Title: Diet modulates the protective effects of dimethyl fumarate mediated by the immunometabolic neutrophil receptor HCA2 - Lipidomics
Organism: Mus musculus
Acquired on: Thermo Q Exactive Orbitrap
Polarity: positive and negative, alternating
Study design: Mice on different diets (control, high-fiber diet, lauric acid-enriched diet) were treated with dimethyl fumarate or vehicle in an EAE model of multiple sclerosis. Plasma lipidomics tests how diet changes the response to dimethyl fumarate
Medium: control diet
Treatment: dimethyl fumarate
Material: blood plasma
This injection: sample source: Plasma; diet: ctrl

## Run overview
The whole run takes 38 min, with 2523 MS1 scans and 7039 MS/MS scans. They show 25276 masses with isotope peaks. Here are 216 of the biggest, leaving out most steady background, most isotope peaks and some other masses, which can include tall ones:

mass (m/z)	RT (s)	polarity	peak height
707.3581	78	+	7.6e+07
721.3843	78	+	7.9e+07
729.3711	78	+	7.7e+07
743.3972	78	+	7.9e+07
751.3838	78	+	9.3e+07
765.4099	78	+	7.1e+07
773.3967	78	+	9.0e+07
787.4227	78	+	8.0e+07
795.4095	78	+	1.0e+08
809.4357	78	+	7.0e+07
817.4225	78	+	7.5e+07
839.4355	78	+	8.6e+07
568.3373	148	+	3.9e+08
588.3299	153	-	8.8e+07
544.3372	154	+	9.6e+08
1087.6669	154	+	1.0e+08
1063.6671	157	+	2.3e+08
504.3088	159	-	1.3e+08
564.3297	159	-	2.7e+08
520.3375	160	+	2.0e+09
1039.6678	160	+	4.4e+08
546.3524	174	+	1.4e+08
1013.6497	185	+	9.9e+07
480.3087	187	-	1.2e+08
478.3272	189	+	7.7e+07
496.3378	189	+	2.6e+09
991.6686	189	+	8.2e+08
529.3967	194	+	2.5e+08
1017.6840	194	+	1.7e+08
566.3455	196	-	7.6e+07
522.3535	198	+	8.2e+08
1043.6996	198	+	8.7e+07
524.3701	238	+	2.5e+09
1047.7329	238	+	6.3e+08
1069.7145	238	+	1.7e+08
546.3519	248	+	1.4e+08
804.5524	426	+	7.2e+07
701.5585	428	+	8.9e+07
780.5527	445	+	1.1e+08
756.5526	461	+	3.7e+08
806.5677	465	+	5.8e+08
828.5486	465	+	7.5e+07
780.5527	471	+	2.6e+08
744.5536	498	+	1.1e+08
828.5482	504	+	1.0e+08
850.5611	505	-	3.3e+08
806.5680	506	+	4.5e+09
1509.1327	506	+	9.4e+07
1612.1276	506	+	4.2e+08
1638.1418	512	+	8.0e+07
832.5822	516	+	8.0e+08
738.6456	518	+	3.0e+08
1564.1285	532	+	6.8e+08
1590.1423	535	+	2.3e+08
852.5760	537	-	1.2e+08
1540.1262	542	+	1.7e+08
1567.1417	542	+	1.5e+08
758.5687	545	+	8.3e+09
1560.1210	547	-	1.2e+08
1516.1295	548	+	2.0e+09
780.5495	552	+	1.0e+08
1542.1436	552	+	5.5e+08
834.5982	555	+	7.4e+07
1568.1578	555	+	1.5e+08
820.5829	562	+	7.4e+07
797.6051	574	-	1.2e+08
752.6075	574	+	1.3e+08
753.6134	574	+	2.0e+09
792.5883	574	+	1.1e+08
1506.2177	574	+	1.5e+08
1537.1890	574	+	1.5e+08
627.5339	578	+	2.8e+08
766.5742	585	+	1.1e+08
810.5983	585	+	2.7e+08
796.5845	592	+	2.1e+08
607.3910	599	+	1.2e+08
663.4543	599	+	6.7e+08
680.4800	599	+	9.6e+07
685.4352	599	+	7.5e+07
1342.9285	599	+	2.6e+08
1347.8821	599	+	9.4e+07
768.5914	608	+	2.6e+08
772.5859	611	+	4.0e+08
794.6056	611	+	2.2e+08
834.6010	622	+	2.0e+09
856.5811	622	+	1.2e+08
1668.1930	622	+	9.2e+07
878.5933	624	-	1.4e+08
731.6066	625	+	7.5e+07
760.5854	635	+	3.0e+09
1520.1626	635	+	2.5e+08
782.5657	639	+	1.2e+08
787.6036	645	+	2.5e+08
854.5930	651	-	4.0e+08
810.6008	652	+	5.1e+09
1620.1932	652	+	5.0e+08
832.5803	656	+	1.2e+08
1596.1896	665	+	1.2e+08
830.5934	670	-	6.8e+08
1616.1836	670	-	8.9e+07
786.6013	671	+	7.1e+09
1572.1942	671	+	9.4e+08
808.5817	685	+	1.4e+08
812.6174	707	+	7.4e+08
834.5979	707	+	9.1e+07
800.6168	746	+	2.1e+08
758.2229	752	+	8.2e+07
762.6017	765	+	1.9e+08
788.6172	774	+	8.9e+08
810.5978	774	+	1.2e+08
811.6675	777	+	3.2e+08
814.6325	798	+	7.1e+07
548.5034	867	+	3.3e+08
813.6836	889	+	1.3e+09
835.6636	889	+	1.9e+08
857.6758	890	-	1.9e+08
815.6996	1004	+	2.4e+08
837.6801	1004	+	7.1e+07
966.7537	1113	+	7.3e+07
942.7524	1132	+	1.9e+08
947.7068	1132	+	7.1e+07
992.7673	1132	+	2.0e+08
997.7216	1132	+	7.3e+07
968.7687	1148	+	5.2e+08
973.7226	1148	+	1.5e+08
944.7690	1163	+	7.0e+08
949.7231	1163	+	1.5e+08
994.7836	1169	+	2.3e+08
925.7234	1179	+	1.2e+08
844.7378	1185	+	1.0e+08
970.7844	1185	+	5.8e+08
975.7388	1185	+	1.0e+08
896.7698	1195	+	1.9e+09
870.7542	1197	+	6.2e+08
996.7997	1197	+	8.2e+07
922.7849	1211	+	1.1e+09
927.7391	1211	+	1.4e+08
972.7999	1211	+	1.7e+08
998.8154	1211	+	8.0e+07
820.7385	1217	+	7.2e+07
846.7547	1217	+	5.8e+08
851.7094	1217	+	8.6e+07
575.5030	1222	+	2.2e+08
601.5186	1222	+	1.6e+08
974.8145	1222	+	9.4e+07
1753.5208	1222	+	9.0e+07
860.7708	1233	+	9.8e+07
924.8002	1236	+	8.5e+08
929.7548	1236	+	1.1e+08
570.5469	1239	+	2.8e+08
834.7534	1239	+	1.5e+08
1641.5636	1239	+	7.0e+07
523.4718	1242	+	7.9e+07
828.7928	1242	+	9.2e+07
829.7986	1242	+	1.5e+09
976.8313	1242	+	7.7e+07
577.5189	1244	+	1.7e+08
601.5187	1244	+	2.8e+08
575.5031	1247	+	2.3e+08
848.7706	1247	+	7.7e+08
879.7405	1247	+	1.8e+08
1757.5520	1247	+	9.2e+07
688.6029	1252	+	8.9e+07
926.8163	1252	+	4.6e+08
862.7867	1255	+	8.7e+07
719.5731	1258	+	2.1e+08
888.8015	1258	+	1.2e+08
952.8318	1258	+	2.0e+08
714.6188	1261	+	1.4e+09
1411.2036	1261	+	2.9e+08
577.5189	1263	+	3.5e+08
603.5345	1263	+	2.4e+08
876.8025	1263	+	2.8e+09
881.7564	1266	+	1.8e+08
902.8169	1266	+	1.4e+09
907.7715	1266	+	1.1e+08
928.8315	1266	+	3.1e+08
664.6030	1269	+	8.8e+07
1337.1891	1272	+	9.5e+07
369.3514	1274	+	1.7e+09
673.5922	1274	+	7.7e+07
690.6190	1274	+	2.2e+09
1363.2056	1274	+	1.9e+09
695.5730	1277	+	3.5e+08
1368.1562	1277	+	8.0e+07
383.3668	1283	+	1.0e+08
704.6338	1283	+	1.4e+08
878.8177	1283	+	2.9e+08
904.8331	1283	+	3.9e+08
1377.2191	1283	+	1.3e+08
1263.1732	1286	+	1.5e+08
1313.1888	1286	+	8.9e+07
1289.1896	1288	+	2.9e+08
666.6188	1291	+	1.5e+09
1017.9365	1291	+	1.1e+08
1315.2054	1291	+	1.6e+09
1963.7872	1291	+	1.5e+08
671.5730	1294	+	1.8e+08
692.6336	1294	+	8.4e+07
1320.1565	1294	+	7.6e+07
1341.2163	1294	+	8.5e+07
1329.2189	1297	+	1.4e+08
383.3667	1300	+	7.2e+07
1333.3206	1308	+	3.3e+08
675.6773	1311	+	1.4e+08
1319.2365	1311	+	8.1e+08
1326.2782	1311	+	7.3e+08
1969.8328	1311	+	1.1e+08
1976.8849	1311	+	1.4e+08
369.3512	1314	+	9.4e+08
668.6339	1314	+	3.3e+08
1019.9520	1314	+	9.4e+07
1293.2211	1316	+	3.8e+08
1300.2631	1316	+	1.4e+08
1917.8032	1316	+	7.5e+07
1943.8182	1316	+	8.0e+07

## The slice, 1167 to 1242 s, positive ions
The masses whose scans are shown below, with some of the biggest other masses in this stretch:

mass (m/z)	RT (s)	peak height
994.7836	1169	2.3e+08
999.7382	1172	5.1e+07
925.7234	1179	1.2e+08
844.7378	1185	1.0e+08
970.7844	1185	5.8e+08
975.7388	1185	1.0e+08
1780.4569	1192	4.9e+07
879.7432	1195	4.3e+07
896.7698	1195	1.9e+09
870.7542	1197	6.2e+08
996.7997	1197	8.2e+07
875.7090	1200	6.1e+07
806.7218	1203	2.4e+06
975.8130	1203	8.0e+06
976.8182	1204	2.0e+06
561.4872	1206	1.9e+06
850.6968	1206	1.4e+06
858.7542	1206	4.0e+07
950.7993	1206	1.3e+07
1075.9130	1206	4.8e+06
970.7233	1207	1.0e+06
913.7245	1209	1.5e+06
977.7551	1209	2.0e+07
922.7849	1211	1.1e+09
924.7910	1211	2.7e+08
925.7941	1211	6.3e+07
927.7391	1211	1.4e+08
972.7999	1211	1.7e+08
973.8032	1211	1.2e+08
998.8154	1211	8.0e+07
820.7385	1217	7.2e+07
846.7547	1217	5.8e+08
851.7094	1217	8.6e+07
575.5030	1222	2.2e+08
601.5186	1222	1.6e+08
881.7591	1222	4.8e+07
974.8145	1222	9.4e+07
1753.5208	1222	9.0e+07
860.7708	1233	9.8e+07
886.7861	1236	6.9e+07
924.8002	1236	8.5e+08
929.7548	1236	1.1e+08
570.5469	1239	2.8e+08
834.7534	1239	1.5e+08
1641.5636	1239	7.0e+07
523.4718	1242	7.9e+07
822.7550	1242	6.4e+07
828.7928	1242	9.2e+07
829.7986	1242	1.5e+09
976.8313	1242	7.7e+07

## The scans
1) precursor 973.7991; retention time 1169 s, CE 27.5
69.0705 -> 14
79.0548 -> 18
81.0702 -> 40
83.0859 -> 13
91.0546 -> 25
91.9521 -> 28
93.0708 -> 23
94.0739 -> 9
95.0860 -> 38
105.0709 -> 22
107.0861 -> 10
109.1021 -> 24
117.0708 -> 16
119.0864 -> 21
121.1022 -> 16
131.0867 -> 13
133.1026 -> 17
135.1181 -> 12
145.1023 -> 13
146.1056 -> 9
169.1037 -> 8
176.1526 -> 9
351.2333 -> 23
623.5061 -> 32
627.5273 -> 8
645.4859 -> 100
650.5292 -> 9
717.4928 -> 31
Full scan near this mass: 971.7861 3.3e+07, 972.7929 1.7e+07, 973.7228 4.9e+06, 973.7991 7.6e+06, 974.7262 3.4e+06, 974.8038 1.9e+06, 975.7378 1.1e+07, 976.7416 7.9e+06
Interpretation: Best ion formula, uncertain: C62H105N2O6+. Another ion of the same compound would help confirm this. Estimated probability 0.65.

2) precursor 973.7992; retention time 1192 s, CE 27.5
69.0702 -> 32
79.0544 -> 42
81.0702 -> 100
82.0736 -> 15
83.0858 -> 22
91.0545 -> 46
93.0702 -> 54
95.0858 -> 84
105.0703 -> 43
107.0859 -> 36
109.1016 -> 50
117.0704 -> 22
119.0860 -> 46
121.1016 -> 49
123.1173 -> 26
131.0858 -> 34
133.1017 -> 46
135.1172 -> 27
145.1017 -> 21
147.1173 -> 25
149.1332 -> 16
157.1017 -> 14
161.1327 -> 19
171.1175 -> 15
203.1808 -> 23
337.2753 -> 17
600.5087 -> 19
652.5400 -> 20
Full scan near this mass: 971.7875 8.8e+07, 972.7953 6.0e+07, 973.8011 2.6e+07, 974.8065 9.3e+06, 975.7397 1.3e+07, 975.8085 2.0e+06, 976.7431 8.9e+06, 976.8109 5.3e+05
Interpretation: Assigned product ions: 95.0858 C7H11+, 93.0702 C7H9+. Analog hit: TG 58:10 | [M+NH4]+ | delta +29.0265 | +CH3N. That gives C62H101NO6 ([M+NH4]+). The formula is firmer than the structure.

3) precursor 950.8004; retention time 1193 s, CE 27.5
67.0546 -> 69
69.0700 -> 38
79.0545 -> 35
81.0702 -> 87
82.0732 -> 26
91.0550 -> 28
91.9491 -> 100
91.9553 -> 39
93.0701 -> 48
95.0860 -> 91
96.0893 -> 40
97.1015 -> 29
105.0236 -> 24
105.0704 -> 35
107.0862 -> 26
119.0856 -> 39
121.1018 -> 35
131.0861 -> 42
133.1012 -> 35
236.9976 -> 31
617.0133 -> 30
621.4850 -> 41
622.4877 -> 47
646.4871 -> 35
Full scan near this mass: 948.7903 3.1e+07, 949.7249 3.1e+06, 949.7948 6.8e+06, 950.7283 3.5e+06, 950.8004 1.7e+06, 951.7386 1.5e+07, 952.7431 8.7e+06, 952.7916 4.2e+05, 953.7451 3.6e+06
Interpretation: Small ions: 131.0861 C10H11+, 95.0860 C7H11+, 93.0701 C7H9+, 81.0702 C6H9+, 67.0546 C5H7+. The spectrum may be mixed.

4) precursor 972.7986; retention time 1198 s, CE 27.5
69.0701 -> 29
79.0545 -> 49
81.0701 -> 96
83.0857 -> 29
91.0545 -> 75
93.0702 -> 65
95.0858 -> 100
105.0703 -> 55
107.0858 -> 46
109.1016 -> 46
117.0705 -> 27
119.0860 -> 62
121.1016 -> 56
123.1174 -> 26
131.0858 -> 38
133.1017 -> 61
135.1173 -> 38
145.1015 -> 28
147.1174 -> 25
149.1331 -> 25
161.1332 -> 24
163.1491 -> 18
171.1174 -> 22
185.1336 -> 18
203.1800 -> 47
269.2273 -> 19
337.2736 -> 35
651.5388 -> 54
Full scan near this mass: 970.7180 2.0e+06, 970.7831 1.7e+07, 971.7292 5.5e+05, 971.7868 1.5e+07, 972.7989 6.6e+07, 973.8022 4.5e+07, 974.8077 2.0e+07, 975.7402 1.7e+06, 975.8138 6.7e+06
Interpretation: Assigned ions: 95.0858 C7H11+, 93.0702 C7H9+, 91.0545 C7H7+, 81.0701 C6H9+. Best ion formula, uncertain: C63H106NO6+.

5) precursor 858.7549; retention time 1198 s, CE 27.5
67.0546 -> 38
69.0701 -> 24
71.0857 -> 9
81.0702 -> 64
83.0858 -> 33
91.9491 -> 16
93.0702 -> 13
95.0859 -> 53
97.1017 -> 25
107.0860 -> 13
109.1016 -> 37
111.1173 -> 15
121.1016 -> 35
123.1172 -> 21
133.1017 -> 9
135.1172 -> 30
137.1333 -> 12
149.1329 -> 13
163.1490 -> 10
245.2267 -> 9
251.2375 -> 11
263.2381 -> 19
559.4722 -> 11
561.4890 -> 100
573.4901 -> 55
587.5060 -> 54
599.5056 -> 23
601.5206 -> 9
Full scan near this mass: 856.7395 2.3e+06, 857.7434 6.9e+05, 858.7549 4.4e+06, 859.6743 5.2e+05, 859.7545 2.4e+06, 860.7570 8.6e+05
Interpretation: Fragments: 587.5060 C38H67O4+, 573.4901 C37H65O4+, 561.4890 C36H65O4+, 81.0702 C6H9+. [M+NH4]+ of TG 51:4, C54H96O6 (rule-based lipid annotation).

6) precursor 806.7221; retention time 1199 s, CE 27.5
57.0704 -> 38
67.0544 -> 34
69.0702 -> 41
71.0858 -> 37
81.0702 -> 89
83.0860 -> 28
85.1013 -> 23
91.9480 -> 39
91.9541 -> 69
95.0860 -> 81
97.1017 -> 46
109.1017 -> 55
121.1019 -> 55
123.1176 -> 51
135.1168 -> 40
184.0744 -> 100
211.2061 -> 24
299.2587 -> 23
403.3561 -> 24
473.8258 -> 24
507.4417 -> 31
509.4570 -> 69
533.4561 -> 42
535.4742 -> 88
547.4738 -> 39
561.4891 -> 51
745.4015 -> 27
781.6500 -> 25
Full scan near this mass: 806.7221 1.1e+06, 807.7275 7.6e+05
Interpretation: Assigned ions: 535.4742 C34H63O4+, 509.4570 C32H61O4+, 95.0860 C7H11+, 81.0702 C6H9+. Lipid: TG 47:2 (C50H92O6, [M+NH4]+). Sum composition; the individual chains are not resolved.

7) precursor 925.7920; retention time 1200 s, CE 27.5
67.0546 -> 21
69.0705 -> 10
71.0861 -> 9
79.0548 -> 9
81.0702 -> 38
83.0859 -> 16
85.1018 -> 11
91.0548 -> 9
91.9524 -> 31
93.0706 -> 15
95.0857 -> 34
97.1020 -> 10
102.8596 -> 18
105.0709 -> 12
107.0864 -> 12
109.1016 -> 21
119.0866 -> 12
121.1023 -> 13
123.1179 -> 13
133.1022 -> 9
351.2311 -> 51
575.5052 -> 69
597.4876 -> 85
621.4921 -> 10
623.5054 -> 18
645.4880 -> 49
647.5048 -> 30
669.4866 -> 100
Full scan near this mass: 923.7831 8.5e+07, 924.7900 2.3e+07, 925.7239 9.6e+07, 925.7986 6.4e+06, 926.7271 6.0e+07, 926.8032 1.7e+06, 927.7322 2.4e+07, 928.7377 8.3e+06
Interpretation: Ion formula C58H105N2O6+; adduct and structure open. Another ion of the same compound would help confirm this. Estimated probability 0.98. The spectrum may be mixed.

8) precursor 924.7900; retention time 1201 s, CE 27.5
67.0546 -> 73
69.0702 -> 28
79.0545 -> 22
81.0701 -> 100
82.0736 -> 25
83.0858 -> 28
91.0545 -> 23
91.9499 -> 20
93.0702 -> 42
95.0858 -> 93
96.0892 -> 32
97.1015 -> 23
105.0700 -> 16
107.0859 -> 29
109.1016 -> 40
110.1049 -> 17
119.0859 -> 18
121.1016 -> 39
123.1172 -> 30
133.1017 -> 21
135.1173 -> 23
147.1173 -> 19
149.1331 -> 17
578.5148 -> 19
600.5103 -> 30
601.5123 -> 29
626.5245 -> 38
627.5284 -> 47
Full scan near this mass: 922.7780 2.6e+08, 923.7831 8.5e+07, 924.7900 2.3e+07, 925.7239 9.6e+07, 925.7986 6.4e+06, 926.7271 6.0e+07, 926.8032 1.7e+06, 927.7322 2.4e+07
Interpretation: Best ion formula, uncertain: C59H104NO6+. The selected precursor is its M+2 isotope peak. Estimated probability 0.74.

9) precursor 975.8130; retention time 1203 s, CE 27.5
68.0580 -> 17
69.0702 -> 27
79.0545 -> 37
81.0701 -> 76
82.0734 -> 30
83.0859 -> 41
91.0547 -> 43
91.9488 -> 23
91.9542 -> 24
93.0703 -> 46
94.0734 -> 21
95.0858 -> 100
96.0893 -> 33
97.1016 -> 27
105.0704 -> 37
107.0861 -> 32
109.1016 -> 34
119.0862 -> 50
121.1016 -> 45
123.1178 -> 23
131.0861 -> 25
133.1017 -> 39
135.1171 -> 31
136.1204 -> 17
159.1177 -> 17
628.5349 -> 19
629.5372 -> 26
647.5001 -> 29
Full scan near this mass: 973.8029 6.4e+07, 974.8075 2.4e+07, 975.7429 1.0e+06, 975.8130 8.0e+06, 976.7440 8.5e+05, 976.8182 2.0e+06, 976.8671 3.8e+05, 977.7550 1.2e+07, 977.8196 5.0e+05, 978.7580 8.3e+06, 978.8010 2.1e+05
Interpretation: Best ion formula, uncertain: C62H107N2O6+. Another ion of the same compound would help confirm this. Estimated probability 0.76.

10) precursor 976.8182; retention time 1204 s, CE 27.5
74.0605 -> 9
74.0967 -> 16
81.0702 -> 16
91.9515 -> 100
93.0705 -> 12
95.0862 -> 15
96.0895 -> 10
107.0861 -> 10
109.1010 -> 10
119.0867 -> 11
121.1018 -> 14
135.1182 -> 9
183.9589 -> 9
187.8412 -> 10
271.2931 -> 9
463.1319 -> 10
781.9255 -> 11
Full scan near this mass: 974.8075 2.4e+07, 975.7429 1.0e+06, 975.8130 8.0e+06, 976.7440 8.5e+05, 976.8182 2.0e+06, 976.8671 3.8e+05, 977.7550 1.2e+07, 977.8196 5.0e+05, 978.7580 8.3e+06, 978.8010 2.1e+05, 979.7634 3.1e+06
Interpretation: Small ions: 121.1018 C9H13+, 95.0862 C7H11+, 93.0705 C7H9+, 81.0702 C6H9+, 74.0967 C4H12N+.

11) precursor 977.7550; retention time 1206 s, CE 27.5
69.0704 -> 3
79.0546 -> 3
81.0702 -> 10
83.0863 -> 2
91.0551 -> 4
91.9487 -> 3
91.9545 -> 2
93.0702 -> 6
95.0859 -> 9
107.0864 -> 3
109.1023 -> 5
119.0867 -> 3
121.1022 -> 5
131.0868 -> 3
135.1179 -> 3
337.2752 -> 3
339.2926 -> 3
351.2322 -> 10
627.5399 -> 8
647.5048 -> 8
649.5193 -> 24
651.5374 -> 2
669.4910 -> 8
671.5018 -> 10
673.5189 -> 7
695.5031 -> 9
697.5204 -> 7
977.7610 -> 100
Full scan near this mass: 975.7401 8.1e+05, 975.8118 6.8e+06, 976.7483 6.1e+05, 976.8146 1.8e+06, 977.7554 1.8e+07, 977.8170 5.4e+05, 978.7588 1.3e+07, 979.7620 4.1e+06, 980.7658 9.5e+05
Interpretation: Fragments: 95.0859 C7H11+, 81.0702 C6H9+. Best ion formula, uncertain: C63H102NaO6+.

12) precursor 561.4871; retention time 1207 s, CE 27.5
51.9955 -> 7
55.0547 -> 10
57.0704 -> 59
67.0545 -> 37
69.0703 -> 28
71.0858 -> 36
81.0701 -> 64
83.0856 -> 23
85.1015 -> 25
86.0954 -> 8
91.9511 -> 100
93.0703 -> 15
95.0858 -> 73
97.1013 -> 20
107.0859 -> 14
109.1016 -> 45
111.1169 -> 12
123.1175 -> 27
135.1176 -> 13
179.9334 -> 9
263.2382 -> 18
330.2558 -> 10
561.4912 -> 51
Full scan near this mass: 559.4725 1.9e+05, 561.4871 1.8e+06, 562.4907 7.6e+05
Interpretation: Elutes with scan 5, which has this ion among its fragments, so it may be a piece broken off in the ion source. From this scan alone: Best ion formula, uncertain: C36H65O4+. This spectrum alone may not be enough to confirm it. Estimated probability 0.76.

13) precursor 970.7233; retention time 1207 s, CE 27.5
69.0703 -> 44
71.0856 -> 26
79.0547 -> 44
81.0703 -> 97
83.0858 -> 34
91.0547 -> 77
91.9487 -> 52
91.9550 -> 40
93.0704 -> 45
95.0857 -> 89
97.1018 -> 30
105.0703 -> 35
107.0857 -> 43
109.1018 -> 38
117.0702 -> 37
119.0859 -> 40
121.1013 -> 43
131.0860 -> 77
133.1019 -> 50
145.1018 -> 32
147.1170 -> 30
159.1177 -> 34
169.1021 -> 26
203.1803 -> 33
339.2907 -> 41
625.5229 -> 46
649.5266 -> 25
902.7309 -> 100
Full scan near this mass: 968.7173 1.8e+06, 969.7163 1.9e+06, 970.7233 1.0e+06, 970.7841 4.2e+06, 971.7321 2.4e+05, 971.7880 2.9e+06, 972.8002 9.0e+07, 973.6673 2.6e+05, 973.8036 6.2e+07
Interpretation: Best ion formula, uncertain: C60H101KNO6+. Another ion of the same compound would help confirm this. Estimated probability 0.62. The spectrum may be mixed.

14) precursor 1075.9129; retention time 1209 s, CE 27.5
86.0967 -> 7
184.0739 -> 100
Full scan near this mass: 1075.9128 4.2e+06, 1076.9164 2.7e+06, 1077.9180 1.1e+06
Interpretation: Fragment formulas: 184.0739 C5H15NO4P+, 86.0967 C5H12N+. [M+H]+ of C65H123N2O7P; a weak lead is CCCCCC=CCC=CCCCCCCCCCCCC(=O)NC(COP(=O)([O-])OCC[N+](C)(C)C)C(C=CCCCCCCCCCCCCC)OC(=O)CCCCCCCCCC=CCCCCCCCC or something close to it. Estimated probability 0.51.

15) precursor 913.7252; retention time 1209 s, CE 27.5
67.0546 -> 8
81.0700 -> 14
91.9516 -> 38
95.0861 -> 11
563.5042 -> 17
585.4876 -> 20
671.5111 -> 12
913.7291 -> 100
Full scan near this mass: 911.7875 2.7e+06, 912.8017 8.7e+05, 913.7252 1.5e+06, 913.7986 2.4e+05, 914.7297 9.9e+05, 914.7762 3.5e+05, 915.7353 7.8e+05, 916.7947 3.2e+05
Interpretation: Ion formula C58H98NaO6+; adduct and structure open. Estimated probability 0.93. Class: Glycerolipids. Another ion of the same compound would help confirm this.

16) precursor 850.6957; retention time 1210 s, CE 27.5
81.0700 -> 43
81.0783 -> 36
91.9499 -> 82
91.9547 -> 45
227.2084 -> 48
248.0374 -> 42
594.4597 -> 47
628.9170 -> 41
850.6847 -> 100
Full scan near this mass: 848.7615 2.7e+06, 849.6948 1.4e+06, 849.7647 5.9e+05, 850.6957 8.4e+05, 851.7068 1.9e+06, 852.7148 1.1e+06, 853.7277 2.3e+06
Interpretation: Best ion formula, uncertain: C53H94NaO6+. The selected precursor is its M+1 isotope peak.

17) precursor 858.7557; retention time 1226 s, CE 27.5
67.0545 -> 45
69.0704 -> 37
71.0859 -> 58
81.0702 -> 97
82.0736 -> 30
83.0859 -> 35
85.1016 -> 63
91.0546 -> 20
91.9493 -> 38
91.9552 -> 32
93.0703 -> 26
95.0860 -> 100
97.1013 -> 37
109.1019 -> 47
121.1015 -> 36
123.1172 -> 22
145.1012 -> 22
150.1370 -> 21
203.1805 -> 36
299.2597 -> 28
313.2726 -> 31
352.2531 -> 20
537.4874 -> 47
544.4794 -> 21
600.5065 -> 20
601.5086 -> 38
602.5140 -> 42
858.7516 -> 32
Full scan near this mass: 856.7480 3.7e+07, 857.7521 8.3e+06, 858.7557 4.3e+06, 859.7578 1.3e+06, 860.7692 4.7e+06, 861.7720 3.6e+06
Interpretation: Assigned product ions: 95.0860 C7H11+, 85.1016 C6H13+, 81.0702 C6H9+, 71.0859 C5H11+. Ion formula C54H100NO6+; adduct and structure open. Estimated probability 0.94.

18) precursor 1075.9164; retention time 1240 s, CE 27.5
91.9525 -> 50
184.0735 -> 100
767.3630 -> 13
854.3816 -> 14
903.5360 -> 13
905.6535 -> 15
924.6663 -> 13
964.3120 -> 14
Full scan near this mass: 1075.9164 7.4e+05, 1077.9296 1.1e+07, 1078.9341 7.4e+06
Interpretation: Best ion formula, uncertain: C65H124N2O7P+. A better scan would help confirm this. Some main peaks are unassigned, so the spectrum may be mixed.

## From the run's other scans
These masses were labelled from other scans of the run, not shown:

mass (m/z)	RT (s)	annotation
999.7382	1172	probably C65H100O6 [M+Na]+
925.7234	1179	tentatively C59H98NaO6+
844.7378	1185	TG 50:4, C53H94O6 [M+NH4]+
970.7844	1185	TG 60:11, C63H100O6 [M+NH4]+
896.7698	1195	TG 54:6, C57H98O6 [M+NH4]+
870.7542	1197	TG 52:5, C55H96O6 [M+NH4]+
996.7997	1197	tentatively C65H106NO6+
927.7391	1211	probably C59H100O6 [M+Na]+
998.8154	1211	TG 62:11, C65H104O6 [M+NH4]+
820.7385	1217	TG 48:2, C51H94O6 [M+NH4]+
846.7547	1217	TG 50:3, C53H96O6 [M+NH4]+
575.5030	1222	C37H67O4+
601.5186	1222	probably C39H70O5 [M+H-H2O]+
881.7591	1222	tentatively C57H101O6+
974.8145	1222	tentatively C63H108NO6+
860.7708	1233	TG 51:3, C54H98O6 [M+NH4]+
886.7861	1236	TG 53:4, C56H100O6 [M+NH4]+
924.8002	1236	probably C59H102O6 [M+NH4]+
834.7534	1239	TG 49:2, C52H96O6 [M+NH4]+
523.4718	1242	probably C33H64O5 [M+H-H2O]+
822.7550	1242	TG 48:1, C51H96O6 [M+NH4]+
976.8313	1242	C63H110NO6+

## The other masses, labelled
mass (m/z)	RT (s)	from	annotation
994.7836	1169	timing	probably [M+NH4]+ of the molecule that gives 999.7382 (C65H100O6)
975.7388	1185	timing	probably [M+Na]+ of the molecule that gives 970.7844 (TG 60:11)
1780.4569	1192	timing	probably [2M+Na]+ of the molecule that gives 896.7698 (TG 54:6)
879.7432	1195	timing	probably [M+H]+ of the molecule that gives 896.7698 (TG 54:6)
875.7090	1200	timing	probably [M+Na]+ of the molecule that gives 870.7542 (TG 52:5)
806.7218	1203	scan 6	TG 47:2, C50H92O6 [M+NH4]+
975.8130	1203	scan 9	tentatively C62H107N2O6+
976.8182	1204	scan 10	unlabelled
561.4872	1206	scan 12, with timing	C36H65O4+, probably an in-source fragment of the molecule that gives 858.7542 (TG 51:4)
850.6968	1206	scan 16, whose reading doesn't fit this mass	unlabelled
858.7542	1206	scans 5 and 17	TG 51:4, C54H96O6 [M+NH4]+
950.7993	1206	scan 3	unlabelled
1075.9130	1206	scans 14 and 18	tentatively CCCCCC=CCC=CCCCCCCCCCCCC(=O)NC(COP(=O)([O-])OCC[N+](C)(C)C)C(C=CCCCCCCCCCCCCC)OC(=O)CCCCCCCCCC=CCCCCCCCC or an isomer, C65H123N2O7P [M+H]+
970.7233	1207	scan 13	tentatively C60H101KNO6+ (the spectrum may be mixed)
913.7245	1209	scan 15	probably C58H98NaO6+
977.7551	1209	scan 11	tentatively C63H102NaO6+
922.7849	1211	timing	probably [M+NH4]+ of the molecule that gives 927.7391 (C59H100O6)
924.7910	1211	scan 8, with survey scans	probably an isotope peak of 922.7849
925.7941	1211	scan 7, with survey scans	probably an isotope peak of 922.7849, and not the ion that its scan alone suggests
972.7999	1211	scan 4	tentatively C63H106NO6+
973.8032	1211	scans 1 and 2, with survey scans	probably an isotope peak of 972.7999, and not the ion that its scan alone suggests
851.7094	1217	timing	probably [M+Na]+ of the molecule that gives 846.7547 (TG 50:3)
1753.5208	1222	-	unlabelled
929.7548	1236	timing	probably [M+Na]+ of the molecule that gives 924.8002 (C59H102O6)
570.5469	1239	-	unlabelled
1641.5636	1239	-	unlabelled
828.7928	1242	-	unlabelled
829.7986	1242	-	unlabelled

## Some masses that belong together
- At 1172 s, 2 masses probably come from one molecule, C65H100O6: 999.7382 [M+Na]+ and 994.7836 [M+NH4]+.
- At 1185 s, 2 masses probably come from one molecule, TG 60:11 (C63H100O6): 970.7844 [M+NH4]+ and 975.7388 [M+Na]+.
- At 1195 s, 3 masses probably come from one molecule, TG 54:6 (C57H98O6): 896.7698 [M+NH4]+, 879.7432 [M+H]+ and 1780.4569 [2M+Na]+.
- At 1197 s, 2 masses probably come from one molecule, TG 52:5 (C55H96O6): 870.7542 [M+NH4]+ and 875.7090 [M+Na]+.
- At 1206 s, 2 masses probably come from one molecule, TG 51:4 (C54H96O6): 858.7542 [M+NH4]+ and 561.4872 fragment.
- At 1211 s, 2 masses probably come from one molecule, C59H100O6: 927.7391 [M+Na]+ and 922.7849 [M+NH4]+.
- At 1217 s, 2 masses probably come from one molecule, TG 50:3 (C53H96O6): 846.7547 [M+NH4]+ and 851.7094 [M+Na]+.
- At 1236 s, 2 masses probably come from one molecule, C59H102O6: 924.8002 [M+NH4]+ and 929.7548 [M+Na]+.